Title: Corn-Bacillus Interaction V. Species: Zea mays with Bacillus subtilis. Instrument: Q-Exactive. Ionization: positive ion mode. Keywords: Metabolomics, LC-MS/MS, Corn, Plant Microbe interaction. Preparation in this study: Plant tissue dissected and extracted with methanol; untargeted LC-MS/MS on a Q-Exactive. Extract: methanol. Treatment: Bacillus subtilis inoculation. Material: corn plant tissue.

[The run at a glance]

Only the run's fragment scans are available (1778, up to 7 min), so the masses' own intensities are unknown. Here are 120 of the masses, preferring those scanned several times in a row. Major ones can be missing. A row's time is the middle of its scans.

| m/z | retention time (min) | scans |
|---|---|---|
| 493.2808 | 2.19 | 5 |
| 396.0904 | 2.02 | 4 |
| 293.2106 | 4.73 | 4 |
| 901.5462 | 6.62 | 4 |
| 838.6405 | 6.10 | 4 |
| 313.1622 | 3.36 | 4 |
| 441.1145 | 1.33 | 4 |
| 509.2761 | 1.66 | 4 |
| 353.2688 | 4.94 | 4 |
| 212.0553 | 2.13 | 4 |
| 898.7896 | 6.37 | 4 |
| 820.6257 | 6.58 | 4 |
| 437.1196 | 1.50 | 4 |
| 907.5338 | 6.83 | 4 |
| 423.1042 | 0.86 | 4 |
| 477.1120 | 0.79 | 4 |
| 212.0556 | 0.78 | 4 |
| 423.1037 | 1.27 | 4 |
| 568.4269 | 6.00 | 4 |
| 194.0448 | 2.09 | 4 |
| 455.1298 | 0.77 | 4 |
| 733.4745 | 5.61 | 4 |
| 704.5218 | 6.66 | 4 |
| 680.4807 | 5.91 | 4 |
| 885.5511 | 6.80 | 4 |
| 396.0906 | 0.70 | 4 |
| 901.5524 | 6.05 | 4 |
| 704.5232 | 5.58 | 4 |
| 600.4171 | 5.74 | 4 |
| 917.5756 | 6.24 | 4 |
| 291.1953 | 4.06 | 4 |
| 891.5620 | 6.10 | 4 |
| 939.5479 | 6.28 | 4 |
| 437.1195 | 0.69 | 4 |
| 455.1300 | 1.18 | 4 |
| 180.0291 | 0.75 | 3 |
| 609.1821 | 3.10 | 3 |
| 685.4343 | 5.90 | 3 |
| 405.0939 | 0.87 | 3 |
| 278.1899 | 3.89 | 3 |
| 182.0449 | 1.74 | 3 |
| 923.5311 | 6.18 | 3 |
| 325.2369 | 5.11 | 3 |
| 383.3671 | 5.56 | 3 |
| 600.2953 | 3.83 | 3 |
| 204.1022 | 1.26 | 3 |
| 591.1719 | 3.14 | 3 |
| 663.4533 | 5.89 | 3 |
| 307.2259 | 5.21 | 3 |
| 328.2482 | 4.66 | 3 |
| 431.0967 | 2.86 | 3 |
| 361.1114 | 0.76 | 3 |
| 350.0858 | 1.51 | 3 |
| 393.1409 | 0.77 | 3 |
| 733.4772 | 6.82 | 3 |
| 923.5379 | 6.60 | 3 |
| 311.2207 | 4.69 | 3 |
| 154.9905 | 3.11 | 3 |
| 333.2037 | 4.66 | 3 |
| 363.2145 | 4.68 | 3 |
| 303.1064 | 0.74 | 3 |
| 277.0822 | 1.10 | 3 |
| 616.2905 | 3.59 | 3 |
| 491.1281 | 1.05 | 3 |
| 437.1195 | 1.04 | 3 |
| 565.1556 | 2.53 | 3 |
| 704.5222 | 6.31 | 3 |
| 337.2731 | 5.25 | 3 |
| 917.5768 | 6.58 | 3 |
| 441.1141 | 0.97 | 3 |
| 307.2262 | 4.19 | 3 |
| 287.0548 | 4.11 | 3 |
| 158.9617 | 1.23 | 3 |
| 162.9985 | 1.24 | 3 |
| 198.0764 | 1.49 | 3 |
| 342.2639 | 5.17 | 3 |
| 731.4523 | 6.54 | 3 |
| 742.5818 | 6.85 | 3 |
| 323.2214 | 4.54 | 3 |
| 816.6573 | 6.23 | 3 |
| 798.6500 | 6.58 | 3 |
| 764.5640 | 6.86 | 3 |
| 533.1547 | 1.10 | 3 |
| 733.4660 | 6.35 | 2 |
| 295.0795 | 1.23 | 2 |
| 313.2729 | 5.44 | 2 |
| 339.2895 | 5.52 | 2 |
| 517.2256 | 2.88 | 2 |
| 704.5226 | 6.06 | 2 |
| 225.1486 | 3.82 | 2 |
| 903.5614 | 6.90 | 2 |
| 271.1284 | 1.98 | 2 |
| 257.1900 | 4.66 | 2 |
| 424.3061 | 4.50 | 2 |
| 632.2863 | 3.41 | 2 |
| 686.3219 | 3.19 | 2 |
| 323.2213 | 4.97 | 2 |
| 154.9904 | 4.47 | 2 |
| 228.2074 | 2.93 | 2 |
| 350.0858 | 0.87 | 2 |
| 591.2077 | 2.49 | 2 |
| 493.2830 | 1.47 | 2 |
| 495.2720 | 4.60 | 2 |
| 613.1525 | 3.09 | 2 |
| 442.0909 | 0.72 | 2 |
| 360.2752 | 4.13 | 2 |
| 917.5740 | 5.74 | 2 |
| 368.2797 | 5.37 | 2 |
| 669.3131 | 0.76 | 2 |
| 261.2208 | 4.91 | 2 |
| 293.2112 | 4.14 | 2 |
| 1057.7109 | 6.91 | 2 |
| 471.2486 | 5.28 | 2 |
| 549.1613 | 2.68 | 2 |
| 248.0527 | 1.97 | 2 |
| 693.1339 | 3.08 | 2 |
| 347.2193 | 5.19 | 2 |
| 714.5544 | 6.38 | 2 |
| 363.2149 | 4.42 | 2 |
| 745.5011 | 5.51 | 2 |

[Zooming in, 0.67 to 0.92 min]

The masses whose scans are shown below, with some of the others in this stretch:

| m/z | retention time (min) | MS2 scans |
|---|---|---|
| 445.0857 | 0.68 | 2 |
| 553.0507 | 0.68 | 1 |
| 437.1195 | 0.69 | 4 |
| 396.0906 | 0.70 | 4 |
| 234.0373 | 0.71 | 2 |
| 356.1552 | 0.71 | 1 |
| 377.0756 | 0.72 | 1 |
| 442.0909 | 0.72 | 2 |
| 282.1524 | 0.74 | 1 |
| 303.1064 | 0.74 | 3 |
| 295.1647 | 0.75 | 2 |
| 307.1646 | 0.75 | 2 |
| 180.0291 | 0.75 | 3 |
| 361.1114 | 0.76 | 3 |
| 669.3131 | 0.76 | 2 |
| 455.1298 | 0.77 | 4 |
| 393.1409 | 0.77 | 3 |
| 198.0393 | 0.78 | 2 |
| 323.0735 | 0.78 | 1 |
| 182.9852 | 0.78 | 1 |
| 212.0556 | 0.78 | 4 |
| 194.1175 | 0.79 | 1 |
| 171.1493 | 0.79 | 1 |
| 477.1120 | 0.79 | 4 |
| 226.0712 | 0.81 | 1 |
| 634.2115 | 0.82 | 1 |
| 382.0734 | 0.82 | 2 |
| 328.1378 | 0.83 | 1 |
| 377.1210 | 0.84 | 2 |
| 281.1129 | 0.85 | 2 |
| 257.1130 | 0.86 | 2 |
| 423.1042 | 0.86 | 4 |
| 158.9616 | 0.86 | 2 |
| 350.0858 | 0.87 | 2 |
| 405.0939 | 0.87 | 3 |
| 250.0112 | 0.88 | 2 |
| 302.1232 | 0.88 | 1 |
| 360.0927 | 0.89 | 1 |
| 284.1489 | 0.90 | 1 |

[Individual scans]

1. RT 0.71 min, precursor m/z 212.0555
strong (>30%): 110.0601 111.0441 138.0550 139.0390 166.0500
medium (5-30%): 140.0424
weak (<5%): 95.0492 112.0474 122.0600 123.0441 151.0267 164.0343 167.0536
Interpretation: [M+H]+ of C9H9NO5, probably DIMBOA, COc1ccc2c(c1)OC(O)C(=O)N2O. Confidence 0.74.
Annotated peaks:
110.0601 = C6H8NO+
111.0441 = C6H7O2+
138.0550 = C7H8NO2+
139.0390 = C7H7O3+
166.0500 = C8H8NO3+
Candidates for C9H9NO5 [M+H]+, with the chance of each:
DIMBOA, COc1ccc2c(c1)OC(O)C(=O)N2O 0.74
2,5-dihydroxy-7-methoxy-4H-1,4-benzoxazin-3-one, COc1cc(O)c2c(c1)OC(O)C(=O)N2 0.03
other 0.23

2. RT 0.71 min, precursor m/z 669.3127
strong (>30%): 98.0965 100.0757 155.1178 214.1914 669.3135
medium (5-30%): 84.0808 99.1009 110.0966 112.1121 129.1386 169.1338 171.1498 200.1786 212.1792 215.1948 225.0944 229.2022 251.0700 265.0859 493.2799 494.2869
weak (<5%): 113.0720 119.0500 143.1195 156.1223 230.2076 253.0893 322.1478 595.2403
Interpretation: C34H45N4O10+; most likely C34H44N4O10 as [M+H]+. No structure assigned. Confidence 0.75.
Annotated peaks:
84.0808 = C5H10N+
98.0965 = C6H12N+
100.0757 = C5H10NO+
110.0966 = C7H12N+
112.1121 = C7H14N+
113.0720 = C5H9N2O+
129.1386 = C7H17N2+
155.1178 = C8H15N2O+
169.1338 = C9H17N2O+
171.1498 = C9H19N2O+
214.1914 = C11H24N3O+
229.2022 = C11H25N4O+
251.0700 = C16H11O3+
265.0859 = C17H13O3+
494.2869 = C25H40N3O7+
595.2403 = C30H35N4O9+
669.3135 = C34H45N4O10+ precursor

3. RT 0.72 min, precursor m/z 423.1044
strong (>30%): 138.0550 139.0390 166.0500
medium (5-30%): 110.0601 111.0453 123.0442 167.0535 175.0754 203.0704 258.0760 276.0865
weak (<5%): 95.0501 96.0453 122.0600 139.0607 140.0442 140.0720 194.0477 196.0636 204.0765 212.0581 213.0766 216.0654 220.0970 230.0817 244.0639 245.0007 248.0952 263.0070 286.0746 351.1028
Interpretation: Elutes with scan 1, and together they fit one molecule, C9H9NO5, as [M+H]+ there and [2M+H]+ here. Tentatively DIMBOA, COc1ccc2c(c1)OC(O)C(=O)N2O (C9H9NO5, [2M+H]+). Another ion of the same compound would help confirm this. Confidence 0.57.
Annotated peaks:
110.0601 = C6H8NO+
122.0600 = C7H8NO+
123.0442 = C7H7O2+
138.0550 = C7H8NO2+
139.0390 = C7H7O3+
166.0500 = C8H8NO3+
175.0754 = C11H11O2+
203.0704 = C12H11O3+
216.0654 = C12H10NO3+
220.0970 = C12H14NO3+
230.0817 = C13H12NO3+
258.0760 = C14H12NO4+
276.0865 = C14H14NO5+

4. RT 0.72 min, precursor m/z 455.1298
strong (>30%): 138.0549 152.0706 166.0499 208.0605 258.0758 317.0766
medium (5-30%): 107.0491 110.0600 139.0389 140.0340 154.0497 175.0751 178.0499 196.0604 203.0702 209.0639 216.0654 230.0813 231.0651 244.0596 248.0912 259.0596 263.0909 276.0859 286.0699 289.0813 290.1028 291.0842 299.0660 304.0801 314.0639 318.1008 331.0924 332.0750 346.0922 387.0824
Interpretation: Best ion formula, uncertain: C19H23N2O11+. Confidence 0.59.
Annotated peaks:
107.0491 = C7H7O+
110.0600 = C6H8NO+
138.0549 = C7H8NO2+
139.0389 = C7H7O3+
140.0340 = C6H6NO3+
152.0706 = C8H10NO2+
154.0497 = C7H8NO3+
166.0499 = C8H8NO3+
175.0751 = C11H11O2+
178.0499 = C9H8NO3+
196.0604 = C9H10NO4+
203.0702 = C12H11O3+
208.0605 = C10H10NO4+
216.0654 = C12H10NO3+
230.0813 = C13H12NO3+
231.0651 = C13H11O4+
244.0596 = C13H10NO4+
248.0912 = C13H14NO4+
258.0758 = C14H12NO4+
259.0596 = C14H11O5+
263.0909 = C14H15O5+
276.0859 = C14H14NO5+
286.0699 = C15H12NO5+
289.0813 = C14H13N2O5+
290.1028 = C15H16NO5+
304.0801 = C15H14NO6+
314.0639 = C13H14O9+•
317.0766 = C15H13N2O6+
331.0924 = C16H15N2O6+
332.0750 = C16H14NO7+
346.0922 = C17H16NO7+
387.0824 = C18H15N2O8+

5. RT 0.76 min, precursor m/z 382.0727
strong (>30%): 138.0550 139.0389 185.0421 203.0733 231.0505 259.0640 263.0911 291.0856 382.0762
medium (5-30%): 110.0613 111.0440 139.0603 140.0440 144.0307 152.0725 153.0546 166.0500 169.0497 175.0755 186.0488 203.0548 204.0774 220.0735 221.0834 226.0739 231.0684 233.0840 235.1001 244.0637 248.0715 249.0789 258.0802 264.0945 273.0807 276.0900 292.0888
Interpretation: C14H17NNaO10+; most likely C14H17NO10 as [M+Na]+. No structure assigned. Another ion of the same compound would help confirm this. Confidence 0.75.
Annotated peaks:
111.0440 = C6H7O2+
138.0550 = C7H8NO2+
139.0389 = C7H7O3+
153.0546 = C8H9O3+
166.0500 = C8H8NO3+
169.0497 = C8H9O4+
175.0755 = C11H11O2+
185.0421 = C6H10NaO5+
203.0548 = C8H11O6+
231.0505 = C9H11O7+
291.0856 = C13H16NaO6+
382.0762 = C14H17NNaO10+ precursor

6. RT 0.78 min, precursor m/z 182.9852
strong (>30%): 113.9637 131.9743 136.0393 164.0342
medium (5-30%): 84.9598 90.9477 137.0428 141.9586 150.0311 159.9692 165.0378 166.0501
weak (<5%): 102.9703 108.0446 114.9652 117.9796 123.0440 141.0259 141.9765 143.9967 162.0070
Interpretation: Reads as inorganic or metal-containing ion. This scan alone may not settle the call. Confidence 0.78.

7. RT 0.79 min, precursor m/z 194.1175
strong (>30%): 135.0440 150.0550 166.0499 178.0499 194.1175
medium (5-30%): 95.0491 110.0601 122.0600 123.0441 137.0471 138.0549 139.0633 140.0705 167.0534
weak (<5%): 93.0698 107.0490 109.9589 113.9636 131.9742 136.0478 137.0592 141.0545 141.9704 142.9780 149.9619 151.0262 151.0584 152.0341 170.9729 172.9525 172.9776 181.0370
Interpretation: C11H16NO2+; most likely C11H15NO2 as [M+H]+. No structure assigned. This scan alone may not settle the call. Confidence 0.77.
Annotated peaks:
95.0491 = C6H7O+
110.0601 = C6H8NO+
122.0600 = C7H8NO+
123.0441 = C7H7O2+
135.0440 = C8H7O2+
138.0549 = C7H8NO2+
140.0705 = C7H10NO2+
150.0550 = C8H8NO2+
194.1175 = C11H16NO2+ precursor

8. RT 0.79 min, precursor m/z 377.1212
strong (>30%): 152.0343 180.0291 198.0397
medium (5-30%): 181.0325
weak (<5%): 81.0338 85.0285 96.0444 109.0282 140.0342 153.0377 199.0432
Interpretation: Level 3: related to the [M+NH4]+ ion of HMBOA + O-Hex, COc1ccc2c(c1)OC(OC1OC(CO)C(O)C(O)C1O)C(=O)N2, with +O -CH2 (+1.9793 Da). (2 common, 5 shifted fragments) Ion C14H21N2O10+, neutral C14H17NO10. Treat the relationship as a lead only.
Annotated peaks:
81.0338 = C5H5O+
85.0285 = C4H5O2+
152.0343 = C7H6NO3+
180.0291 = C8H6NO4+
198.0397 = C8H8NO5+

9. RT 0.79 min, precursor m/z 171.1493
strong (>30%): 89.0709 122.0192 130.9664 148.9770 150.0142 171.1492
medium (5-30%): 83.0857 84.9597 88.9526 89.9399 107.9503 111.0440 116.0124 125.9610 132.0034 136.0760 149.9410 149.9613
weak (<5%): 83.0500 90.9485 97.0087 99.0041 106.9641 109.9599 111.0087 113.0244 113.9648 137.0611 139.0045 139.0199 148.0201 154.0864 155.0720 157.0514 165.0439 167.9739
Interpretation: Best ion formula, uncertain: C9H19N2O+. This scan alone may not settle the call. Some main peaks are unassigned, so the spectrum may be mixed.

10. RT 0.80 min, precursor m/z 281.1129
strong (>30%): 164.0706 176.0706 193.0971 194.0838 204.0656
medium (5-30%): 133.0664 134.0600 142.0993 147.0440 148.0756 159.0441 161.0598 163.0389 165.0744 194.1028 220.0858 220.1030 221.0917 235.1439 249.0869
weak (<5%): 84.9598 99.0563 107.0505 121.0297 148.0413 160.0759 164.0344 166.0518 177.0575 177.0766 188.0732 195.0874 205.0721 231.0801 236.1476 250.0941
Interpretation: Best ion formula, uncertain: C13H17N2O5+. Confidence 0.61.
Annotated peaks:
134.0600 = C8H8NO+
147.0440 = C9H7O2+
148.0756 = C9H10NO+
159.0441 = C10H7O2+
160.0759 = C10H10NO+
161.0598 = C10H9O2+
163.0389 = C9H7O3+
164.0344 = C8H6NO3+
164.0706 = C9H10NO2+
176.0706 = C10H10NO2+
193.0971 = C10H13N2O2+
204.0656 = C11H10NO3+
221.0917 = C11H13N2O3+
249.0869 = C12H13N2O4+

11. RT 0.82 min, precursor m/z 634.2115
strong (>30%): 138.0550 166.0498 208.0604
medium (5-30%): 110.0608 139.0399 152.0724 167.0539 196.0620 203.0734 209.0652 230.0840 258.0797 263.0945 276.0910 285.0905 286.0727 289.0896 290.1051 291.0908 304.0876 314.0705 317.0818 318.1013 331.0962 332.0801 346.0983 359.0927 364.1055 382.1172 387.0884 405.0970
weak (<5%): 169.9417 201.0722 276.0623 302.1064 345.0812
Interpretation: Small ions: 139.0399 C7H7O3+, 110.0608 C6H8NO+.

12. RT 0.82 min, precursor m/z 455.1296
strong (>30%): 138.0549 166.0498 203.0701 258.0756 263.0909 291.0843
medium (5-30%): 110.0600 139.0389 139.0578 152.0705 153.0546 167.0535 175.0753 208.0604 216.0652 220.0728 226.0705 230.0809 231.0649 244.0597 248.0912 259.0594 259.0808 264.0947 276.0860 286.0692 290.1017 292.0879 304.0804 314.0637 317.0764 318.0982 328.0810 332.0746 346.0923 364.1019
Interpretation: Tentative formulas, best first: C19H23N2O11+ 0.31.

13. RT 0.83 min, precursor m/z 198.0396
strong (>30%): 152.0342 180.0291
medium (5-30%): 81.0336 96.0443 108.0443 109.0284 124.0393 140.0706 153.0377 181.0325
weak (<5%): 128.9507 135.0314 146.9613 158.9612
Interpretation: Ion formula C8H8NO5+; adduct and structure open. Confidence 1.00.
Annotated peaks:
81.0336 = C5H5O+
96.0443 = C5H6NO+
108.0443 = C6H6NO+
109.0284 = C6H5O2+
124.0393 = C6H6NO2+
152.0342 = C7H6NO3+
180.0291 = C8H6NO4+

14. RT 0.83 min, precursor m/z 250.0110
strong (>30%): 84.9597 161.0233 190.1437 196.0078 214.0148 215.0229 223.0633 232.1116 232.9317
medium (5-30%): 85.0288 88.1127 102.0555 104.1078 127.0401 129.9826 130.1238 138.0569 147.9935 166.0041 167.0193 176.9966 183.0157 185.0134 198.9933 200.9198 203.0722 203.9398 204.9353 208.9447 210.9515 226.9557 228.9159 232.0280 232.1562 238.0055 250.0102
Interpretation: Best ion formula, uncertain: C9H9KNO5+. Another ion of the same compound would help confirm this. Some main peaks are unassigned, so the spectrum may be mixed.

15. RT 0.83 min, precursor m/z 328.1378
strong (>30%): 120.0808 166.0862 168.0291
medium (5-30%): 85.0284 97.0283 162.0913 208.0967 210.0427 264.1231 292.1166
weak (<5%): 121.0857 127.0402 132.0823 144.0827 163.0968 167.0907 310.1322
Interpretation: C15H22NO7+; most likely C15H21NO7 as [M+H]+. No structure assigned. Confidence 0.87.
Annotated peaks:
85.0284 = C4H5O2+
97.0283 = C5H5O2+
120.0808 = C8H10N+
162.0913 = C10H12NO+
166.0862 = C9H12NO2+
168.0291 = C7H6NO4+
208.0967 = C11H14NO3+
264.1231 = C14H18NO4+
292.1166 = C15H18NO5+

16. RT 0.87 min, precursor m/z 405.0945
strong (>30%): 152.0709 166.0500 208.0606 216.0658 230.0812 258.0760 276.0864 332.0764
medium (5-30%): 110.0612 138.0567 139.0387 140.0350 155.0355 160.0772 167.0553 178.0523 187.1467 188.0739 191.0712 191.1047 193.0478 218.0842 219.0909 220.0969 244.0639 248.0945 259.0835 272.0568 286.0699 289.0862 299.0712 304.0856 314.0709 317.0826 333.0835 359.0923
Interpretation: Probably not a sample metabolite as such: calcium adduct ion, CaC15H22N2O7Na+. Confidence 0.59.

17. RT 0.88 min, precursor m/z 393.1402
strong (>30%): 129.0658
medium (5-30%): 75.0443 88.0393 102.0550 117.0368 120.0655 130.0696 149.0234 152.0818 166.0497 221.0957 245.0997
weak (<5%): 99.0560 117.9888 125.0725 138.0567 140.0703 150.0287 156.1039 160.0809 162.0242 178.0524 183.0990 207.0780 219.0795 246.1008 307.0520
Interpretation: Small ions: 129.0658 C5H9N2O2+, 120.0655 C4H10NO3+, 102.0550 C4H8NO2+, 88.0393 C3H6NO2+, 75.0443 C3H7O2+.

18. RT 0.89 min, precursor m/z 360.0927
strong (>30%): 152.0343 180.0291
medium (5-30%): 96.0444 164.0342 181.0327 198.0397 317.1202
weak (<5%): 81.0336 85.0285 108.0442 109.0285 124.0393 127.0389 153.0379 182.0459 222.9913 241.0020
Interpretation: Comes out with scan 5, and the two masses fit one molecule, C14H17NO10, as [M+Na]+ there and [M+H]+ here. [M+H]+ of C14H17NO10; a weak lead is TRIBOA-glucoside, O=C1C(OC2OC(CO)C(O)C(O)C2O)Oc2cc(O)ccc2N1O or something close to it. Confidence 0.54.
Annotated peaks:
85.0285 = C4H5O2+
96.0444 = C5H6NO+
152.0343 = C7H6NO3+
164.0342 = C8H6NO3+
180.0291 = C8H6NO4+
198.0397 = C8H8NO5+

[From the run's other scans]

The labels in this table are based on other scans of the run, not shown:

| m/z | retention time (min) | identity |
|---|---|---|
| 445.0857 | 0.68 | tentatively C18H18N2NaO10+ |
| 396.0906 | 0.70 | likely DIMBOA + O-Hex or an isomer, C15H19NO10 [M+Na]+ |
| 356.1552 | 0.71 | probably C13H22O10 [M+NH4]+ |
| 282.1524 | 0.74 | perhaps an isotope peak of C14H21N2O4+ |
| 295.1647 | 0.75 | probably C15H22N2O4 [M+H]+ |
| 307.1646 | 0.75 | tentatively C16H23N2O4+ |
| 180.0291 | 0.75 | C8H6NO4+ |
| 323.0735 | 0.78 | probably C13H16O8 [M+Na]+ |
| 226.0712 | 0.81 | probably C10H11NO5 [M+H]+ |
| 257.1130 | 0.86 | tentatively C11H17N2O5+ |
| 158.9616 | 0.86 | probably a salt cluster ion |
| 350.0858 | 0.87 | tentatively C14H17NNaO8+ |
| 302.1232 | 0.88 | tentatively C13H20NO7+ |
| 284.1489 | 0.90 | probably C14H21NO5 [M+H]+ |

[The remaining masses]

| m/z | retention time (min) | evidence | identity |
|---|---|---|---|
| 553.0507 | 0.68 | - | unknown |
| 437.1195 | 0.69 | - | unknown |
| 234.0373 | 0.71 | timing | probably [M+Na]+ of the molecule that gives 212.0556 (likely DIMBOA) |
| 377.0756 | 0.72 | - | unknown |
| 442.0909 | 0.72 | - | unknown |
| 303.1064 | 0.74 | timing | probably [M+H-2H2O]+ of the molecule that gives 356.1552 (C13H22O10) |
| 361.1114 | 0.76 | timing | probably [M+Na]+ of the molecule that gives 356.1552 (C13H22O10) |
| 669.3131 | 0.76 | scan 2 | probably C34H44N4O10 [M+H]+ |
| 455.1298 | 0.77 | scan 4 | tentatively C19H23N2O11+ |
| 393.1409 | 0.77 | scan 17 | unknown |
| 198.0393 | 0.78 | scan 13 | C8H8NO5+ |
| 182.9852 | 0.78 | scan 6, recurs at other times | probably an inorganic or metal-containing ion (perhaps background, or a peak's tail) |
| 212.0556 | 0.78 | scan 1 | likely DIMBOA, C9H9NO5 [M+H]+ |
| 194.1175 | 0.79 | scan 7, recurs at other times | probably C11H15NO2 [M+H]+ (perhaps background, or a peak's tail) |
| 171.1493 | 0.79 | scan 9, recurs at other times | tentatively C9H19N2O+ (the spectrum may be mixed) (perhaps background, or a peak's tail) |
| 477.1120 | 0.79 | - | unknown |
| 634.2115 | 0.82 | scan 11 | unknown |
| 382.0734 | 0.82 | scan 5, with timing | probably [M+Na]+ of the molecule that gives 360.0927 (tentatively TRIBOA-glucoside or an isomer) |
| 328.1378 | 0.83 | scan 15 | probably C15H21NO7 [M+H]+ |
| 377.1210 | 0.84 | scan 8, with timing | probably [M+NH4]+ of the molecule that gives 360.0927 (tentatively TRIBOA-glucoside or an isomer) |
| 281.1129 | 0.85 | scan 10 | tentatively C13H17N2O5+ |
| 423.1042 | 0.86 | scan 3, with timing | probably [2M+H]+ of the molecule that gives 212.0556 (likely DIMBOA) |
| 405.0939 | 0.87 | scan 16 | probably a calcium adduct ion |
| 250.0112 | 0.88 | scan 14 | tentatively C9H9KNO5+ (the spectrum may be mixed) |
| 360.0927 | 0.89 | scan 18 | tentatively TRIBOA-glucoside or an isomer, C14H17NO10 [M+H]+ |

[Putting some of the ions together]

- At 0.71 min, 3 masses probably come from one molecule, C13H22O10: 356.1552 [M+NH4]+, 361.1114 [M+Na]+ and 303.1064 [M+H-2H2O]+.
- At 0.78 min, 3 masses probably come from one molecule, likely DIMBOA (C9H9NO5): 212.0556 [M+H]+, 234.0373 [M+Na]+ and 423.1042 [2M+H]+.
- At 0.89 min, 3 masses probably come from one molecule, tentatively TRIBOA-glucoside or an isomer (C14H17NO10): 360.0927 [M+H]+, 382.0734 [M+Na]+ and 377.1210 [M+NH4]+.